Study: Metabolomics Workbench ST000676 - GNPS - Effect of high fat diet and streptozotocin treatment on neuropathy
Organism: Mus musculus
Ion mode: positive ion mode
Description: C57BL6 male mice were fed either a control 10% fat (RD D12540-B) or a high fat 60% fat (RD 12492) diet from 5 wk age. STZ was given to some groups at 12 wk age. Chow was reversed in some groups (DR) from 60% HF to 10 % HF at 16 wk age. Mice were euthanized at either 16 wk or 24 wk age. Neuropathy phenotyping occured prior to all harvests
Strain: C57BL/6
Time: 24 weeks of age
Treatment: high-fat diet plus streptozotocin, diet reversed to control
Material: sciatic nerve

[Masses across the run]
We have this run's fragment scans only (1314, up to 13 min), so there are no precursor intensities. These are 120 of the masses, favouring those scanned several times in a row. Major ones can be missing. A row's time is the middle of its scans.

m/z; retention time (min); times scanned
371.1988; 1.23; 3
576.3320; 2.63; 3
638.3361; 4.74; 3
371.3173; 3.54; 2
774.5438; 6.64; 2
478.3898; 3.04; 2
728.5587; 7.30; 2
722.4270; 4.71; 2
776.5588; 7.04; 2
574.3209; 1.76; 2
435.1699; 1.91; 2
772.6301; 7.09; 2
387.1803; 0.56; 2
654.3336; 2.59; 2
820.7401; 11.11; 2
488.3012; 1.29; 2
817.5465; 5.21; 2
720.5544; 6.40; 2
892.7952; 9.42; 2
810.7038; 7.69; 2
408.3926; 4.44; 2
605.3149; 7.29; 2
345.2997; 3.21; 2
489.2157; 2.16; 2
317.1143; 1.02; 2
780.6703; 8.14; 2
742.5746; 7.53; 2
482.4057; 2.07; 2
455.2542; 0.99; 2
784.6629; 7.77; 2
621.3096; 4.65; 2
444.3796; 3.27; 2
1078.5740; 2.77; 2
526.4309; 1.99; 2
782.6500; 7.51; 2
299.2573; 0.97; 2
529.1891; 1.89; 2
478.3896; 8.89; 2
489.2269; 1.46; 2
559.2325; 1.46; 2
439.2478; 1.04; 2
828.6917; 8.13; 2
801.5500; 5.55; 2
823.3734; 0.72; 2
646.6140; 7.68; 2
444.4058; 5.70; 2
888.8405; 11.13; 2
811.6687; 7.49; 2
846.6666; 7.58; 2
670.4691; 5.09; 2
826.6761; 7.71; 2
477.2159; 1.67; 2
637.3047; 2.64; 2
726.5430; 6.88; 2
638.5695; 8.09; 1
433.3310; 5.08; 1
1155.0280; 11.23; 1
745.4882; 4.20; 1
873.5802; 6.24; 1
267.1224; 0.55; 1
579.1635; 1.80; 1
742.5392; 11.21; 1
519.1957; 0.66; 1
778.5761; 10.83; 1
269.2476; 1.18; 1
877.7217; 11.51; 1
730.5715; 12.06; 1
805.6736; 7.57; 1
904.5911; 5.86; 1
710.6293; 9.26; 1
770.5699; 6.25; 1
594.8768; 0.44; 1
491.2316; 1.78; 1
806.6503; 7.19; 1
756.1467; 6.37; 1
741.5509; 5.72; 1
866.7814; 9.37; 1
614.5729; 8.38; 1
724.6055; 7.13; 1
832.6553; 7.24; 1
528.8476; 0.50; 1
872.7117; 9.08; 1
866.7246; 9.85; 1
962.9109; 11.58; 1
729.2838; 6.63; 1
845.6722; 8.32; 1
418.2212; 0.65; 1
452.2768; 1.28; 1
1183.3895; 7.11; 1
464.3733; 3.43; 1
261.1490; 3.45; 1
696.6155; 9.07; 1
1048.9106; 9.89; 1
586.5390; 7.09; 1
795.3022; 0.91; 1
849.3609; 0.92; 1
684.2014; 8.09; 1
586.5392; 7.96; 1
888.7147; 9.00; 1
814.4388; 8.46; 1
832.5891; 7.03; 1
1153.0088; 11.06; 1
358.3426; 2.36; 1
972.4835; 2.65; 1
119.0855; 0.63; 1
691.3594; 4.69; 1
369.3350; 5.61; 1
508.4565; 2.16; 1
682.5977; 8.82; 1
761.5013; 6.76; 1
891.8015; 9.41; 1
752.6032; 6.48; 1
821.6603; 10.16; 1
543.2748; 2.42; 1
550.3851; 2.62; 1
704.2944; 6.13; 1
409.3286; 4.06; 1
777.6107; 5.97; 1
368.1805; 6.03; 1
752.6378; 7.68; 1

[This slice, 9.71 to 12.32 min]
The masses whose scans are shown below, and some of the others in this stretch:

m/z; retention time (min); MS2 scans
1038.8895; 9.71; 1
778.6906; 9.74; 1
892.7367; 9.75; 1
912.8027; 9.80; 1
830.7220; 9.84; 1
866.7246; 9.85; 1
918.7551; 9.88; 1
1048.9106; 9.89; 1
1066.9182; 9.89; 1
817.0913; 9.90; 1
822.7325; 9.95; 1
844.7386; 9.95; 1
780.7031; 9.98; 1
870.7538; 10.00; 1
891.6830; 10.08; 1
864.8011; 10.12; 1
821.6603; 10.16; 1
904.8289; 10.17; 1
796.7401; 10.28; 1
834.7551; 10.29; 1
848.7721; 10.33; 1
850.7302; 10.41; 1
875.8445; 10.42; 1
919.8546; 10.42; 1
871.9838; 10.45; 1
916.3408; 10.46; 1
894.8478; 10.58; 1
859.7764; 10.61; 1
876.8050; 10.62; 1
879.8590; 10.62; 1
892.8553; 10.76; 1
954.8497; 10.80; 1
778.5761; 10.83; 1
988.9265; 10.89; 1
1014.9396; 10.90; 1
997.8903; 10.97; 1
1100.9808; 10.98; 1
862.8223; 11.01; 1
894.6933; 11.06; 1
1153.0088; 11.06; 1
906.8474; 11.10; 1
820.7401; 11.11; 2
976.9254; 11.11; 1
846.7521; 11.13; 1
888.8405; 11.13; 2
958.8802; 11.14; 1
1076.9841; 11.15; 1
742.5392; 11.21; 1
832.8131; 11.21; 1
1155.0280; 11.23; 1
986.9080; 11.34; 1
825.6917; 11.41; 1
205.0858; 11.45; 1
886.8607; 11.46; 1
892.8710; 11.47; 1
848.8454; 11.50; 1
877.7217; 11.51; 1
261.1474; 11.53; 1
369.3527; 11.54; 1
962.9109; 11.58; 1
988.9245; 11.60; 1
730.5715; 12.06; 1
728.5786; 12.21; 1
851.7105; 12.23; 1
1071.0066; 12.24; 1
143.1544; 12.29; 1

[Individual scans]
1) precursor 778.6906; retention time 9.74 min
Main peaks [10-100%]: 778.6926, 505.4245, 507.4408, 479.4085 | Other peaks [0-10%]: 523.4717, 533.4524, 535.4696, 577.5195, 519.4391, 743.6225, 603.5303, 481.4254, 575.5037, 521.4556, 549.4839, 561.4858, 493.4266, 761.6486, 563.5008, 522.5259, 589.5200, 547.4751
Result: Ion formula C48H92NO6+; adduct and structure open. Likely class: Glycerolipids.
Assigned peaks:
778.6926 C48H92NO6+ precursor
603.5303 C39H71O4+ loss of C9H21NO2
589.5200 C38H69O4+ loss of C10H23NO2
577.5195 C37H69O4+
575.5037 C37H67O4+
563.5008 C36H67O4+
561.4858 C36H65O4+
549.4839 C35H65O4+
547.4751 C35H63O4+
535.4696 C34H63O4+
533.4524 C34H61O4+
523.4717 C33H63O4+
522.5259 C34H68NO2+
521.4556 C33H61O4+
519.4391 C33H59O4+
507.4408 C32H59O4+
505.4245 C32H57O4+
493.4266 C31H57O4+
481.4254 C30H57O4+
479.4085 C30H55O4+

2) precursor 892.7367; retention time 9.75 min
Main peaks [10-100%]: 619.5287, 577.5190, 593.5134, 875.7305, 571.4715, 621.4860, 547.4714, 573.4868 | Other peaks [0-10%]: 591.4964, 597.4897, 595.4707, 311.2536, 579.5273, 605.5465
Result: Ion formula C57H98NO6+; adduct and structure open. Likely class: Glycerolipids.
Assigned peaks:
875.7305 C57H97NO5+•
621.4860 C41H65O4+
619.5287 C39H71O5+
597.4897 C39H65O4+
595.4707 C39H63O4+
593.5134 C37H69O5+
591.4964 C37H67O5+
577.5190 C37H69O4+
573.4868 C37H65O4+
571.4715 C37H63O4+
547.4714 C35H63O4+

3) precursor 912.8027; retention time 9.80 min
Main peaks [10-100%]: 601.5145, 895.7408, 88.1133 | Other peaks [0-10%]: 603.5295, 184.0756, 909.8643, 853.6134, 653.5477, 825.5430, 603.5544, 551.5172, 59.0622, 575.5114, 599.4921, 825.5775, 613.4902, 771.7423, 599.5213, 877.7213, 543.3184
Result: Likely formula C58H102O6 ([M+NH4]+, ion C58H106NO6+). Likely class: Glycerolipids.
Assigned peaks:
653.5477 C43H73O4+
603.5544 C36H75O6+
603.5295 C39H71O4+
601.5145 C39H69O4+
551.5172 C39H67O+
184.0756 C12H10NO+

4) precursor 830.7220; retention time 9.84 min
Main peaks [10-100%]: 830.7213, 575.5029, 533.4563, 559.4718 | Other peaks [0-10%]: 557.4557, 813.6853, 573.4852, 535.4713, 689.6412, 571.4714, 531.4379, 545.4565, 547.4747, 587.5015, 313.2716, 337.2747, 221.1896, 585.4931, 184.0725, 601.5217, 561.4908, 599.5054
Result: Ion formula C52H96NO6+; adduct and structure open. Likely class: Glycerolipids.
Assigned peaks:
830.7213 C52H96NO6+ precursor
689.6412 C45H85O4+ loss of C7H11NO2
601.5217 C39H69O4+
587.5015 C38H67O4+
575.5029 C37H67O4+
573.4852 C37H65O4+
571.4714 C37H63O4+
561.4908 C36H65O4+
559.4718 C36H63O4+
557.4557 C36H61O4+
547.4747 C35H63O4+
545.4565 C35H61O4+
535.4713 C34H63O4+
533.4563 C34H61O4+
531.4379 C34H59O4+
337.2747 C21H37O3+
313.2716 C19H37O3+
221.1896 C15H25O+

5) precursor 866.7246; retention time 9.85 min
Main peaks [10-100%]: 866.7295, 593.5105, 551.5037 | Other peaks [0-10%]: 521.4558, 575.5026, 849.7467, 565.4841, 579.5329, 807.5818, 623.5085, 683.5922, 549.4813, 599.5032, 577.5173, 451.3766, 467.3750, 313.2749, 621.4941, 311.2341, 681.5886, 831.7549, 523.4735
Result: Likely formula C55H92O6 ([M+NH4]+, ion C55H96NO6+). Likely class: Glycerolipids.
Assigned peaks:
866.7295 C55H96NO6+ precursor
683.5922 C45H79O4+ loss of C10H17NO2
623.5085 C37H69NO6+•
599.5032 C39H67O4+
593.5105 C37H69O5+
579.5329 C37H71O4+
577.5173 C37H69O4+
575.5026 C37H67O4+
565.4841 C35H65O5+
551.5037 C35H67O4+
523.4735 C33H63O4+
521.4558 C33H61O4+
451.3766 C28H51O4+
313.2749 C19H37O3+
311.2341 C22H31O+

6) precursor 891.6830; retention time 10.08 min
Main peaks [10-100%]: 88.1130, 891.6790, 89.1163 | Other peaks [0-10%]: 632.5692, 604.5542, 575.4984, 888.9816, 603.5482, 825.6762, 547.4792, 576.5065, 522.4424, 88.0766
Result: Best ion formula, uncertain: C55H96KO6+. Another ion of the same compound would help confirm this.

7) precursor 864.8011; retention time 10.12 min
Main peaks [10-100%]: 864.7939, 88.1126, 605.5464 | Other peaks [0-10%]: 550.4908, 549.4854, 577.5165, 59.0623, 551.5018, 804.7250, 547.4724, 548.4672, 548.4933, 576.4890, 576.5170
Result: Best ion formula, uncertain: C54H106NO6+.
Assigned peaks:
864.7939 C54H106NO6+ precursor
605.5464 C39H73O4+
577.5165 C37H69O4+
551.5018 C35H67O4+
549.4854 C35H65O4+

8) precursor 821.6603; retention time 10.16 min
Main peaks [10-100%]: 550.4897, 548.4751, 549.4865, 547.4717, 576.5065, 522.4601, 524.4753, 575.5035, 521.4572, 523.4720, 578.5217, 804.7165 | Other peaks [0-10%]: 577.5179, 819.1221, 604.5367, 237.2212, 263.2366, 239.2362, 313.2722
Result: Best ion formula, uncertain: C51H90NaO6+.
Assigned peaks:
237.2212 C16H29O+

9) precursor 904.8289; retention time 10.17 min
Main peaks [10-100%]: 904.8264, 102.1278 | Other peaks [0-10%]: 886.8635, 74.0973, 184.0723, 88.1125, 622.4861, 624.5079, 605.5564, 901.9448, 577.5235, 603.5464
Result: Best ion formula, uncertain: C57H110NO6+.

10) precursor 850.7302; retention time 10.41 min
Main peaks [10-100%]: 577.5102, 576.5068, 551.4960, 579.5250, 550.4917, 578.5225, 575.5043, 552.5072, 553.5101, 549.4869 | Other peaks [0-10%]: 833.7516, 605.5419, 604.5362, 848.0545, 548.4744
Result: Best ion formula, uncertain: C55H96NO5+.
Assigned peaks:
577.5102 C36H67NO4+•
576.5068 C37H68O4+•
575.5043 C37H67O4+
549.4869 C35H65O4+

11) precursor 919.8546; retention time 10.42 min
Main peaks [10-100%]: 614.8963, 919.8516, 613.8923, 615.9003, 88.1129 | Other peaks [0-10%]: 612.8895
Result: Best ion formula, uncertain: C58H112NO6+. The selected precursor is its M+1 isotope peak.

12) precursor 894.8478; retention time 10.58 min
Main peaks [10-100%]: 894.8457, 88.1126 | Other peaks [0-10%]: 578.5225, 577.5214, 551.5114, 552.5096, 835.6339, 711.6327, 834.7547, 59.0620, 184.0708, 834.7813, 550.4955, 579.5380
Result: Ion formula C56H112NO6+; adduct and structure open. Likely class: Glycerolipids. This scan alone may not settle the call.

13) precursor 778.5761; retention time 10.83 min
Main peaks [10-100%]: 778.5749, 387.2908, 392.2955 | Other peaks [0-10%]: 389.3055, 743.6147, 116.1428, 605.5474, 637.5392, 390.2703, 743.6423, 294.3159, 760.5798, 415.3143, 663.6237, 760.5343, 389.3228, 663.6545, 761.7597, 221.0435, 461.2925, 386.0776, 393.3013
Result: By mass alone: 116.1428 C7H18N+. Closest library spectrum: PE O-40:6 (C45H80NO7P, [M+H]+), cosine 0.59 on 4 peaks; too weak to name it.

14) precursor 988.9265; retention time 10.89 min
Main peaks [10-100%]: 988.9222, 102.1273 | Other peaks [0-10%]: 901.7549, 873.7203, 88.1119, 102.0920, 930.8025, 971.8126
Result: Best ion formula, uncertain: C63H122NO6+. Likely class: Glycerolipids.

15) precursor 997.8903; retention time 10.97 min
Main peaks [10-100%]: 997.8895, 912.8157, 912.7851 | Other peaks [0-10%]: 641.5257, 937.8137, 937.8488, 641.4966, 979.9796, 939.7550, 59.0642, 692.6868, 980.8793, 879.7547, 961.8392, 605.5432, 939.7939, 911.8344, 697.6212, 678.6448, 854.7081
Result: Best ion formula, uncertain: C63H117N2O6+. Another ion of the same compound would help confirm this.
Assigned peaks:
997.8895 C63H117N2O6+ precursor
980.8793 C63H116N2O5+•
937.8488 C61H111NO5+•
937.8137 C61H109O6+ loss of C2H8N2
912.8157 C62H106NO3+
912.7851 C57H104N2O6+•
697.6212 C45H81N2O3+
692.6868 C45H90NO3+
641.5257 C40H69N2O4+
641.4966 C40H67NO5+•
605.5432 C34H73N2O6+

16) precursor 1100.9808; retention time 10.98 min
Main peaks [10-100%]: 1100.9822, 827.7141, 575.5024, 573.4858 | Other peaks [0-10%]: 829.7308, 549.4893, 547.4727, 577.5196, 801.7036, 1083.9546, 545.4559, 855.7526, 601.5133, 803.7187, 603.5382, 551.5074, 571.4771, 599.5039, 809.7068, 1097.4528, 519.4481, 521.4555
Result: Best ion formula, uncertain: C69H130NO8+.

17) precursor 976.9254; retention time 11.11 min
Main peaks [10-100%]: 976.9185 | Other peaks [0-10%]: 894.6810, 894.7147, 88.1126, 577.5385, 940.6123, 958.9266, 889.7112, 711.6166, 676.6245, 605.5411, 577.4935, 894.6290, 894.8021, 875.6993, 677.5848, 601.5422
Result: Best ion formula, uncertain: C62H122NO6+.

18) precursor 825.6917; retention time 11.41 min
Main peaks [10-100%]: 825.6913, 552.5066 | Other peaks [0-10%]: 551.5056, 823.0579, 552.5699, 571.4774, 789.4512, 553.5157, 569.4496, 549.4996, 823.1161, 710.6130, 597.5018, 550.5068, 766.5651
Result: Best ion formula, uncertain: C53H93O6+.
Assigned peaks:
825.6913 C53H93O6+ precursor
553.5157 C35H69O4+
551.5056 C35H67O4+
549.4996 C39H65O+

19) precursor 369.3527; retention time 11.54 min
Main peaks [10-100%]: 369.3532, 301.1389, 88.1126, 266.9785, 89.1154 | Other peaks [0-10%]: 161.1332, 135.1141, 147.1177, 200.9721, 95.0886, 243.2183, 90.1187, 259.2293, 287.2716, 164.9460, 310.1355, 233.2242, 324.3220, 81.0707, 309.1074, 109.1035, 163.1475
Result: By mass alone: 163.1475 C12H19+, 161.1332 C12H17+, 147.1177 C11H15+, 88.1126 C5H14N+, 81.0707 C6H9+.

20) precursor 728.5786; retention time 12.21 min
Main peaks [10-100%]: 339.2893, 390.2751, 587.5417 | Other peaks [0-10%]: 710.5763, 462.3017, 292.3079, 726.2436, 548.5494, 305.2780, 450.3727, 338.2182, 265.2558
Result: Tentative formulas, best first: C40H78N3O8+ 0.22.

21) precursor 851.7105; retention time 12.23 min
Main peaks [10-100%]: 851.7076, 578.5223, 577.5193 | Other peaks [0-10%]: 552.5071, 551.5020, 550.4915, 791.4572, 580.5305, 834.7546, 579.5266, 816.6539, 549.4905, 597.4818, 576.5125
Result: Best ion formula, uncertain: C53H96NaO6+.

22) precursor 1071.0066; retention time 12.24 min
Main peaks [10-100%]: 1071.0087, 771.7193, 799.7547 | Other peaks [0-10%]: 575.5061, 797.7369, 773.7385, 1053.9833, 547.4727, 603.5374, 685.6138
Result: Best ion formula, uncertain: C69H132NO6+.
Assigned peaks:
1071.0087 C69H132NO6+ precursor
1053.9833 C69H129O6+ loss of NH3
799.7547 C53H99O4+
797.7369 C53H97O4+
773.7385 C51H97O4+
771.7193 C51H95O4+
685.6138 C45H81O4+
603.5374 C39H71O4+

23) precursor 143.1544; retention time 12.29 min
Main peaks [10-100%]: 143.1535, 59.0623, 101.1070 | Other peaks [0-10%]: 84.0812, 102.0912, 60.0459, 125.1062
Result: Likely formula C8H18N2 ([M+H]+, ion C8H19N2+).

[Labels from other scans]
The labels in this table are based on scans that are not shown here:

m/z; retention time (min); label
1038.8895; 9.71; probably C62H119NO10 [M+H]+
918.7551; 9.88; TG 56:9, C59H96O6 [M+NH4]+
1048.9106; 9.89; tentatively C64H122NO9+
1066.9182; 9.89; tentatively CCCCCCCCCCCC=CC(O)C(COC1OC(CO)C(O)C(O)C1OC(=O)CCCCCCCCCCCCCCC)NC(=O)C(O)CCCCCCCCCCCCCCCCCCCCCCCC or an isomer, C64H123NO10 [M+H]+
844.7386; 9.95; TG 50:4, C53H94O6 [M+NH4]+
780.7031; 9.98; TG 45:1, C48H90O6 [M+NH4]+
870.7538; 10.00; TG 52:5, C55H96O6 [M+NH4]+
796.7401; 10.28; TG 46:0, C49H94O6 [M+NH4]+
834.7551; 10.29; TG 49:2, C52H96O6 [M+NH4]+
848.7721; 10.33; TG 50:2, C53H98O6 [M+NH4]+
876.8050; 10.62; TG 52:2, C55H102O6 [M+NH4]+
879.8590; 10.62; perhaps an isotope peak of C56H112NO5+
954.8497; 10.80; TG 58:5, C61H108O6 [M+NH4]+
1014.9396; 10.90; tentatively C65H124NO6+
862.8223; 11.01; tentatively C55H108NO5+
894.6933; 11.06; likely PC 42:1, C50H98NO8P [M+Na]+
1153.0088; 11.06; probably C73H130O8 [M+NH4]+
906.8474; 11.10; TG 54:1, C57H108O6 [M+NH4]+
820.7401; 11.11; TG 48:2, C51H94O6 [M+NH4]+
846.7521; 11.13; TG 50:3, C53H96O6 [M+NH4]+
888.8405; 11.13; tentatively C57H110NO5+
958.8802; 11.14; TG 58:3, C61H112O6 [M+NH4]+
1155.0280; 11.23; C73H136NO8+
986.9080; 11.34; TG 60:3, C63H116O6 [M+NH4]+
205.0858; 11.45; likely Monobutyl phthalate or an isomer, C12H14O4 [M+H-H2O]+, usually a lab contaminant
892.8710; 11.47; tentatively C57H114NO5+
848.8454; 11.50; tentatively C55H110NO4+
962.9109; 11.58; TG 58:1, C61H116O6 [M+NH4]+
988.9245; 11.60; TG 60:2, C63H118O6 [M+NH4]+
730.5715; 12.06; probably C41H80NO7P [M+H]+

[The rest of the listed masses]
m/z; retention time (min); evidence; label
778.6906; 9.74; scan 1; C48H92NO6+
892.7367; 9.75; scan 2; C57H98NO6+
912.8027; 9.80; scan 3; probably C58H102O6 [M+NH4]+
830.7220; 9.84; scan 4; C52H96NO6+
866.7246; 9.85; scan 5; probably C55H92O6 [M+NH4]+
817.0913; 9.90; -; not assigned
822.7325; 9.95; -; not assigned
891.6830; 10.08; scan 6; tentatively C55H96KO6+
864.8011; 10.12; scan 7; tentatively C54H106NO6+
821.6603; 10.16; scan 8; tentatively C51H90NaO6+
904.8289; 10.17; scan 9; tentatively C57H110NO6+
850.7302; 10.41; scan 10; tentatively C55H96NO5+
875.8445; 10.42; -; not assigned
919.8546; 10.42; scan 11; perhaps an isotope peak of C58H112NO6+
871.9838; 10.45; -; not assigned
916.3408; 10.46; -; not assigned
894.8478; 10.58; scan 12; probably C56H112NO6+
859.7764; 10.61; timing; probably [M+H]+ of the molecule that gives 876.8050 (TG 52:2)
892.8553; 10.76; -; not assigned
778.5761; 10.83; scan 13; not assigned
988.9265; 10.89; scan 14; tentatively C63H122NO6+
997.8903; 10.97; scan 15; tentatively C63H117N2O6+
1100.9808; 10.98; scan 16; tentatively C69H130NO8+
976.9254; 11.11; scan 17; tentatively C62H122NO6+
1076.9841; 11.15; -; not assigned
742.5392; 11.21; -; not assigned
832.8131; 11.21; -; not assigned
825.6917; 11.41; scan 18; tentatively C53H93O6+
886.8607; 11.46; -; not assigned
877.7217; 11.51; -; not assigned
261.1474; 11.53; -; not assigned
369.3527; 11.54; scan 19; not assigned
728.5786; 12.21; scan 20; not assigned
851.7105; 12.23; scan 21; tentatively C53H96NaO6+
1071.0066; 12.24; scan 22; tentatively C69H132NO6+
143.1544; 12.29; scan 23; probably C8H18N2 [M+H]+

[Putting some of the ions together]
- At 10.62 min, 2 masses probably come from one molecule, TG 52:2 (C55H102O6): 876.8050 [M+NH4]+ and 859.7764 [M+H]+.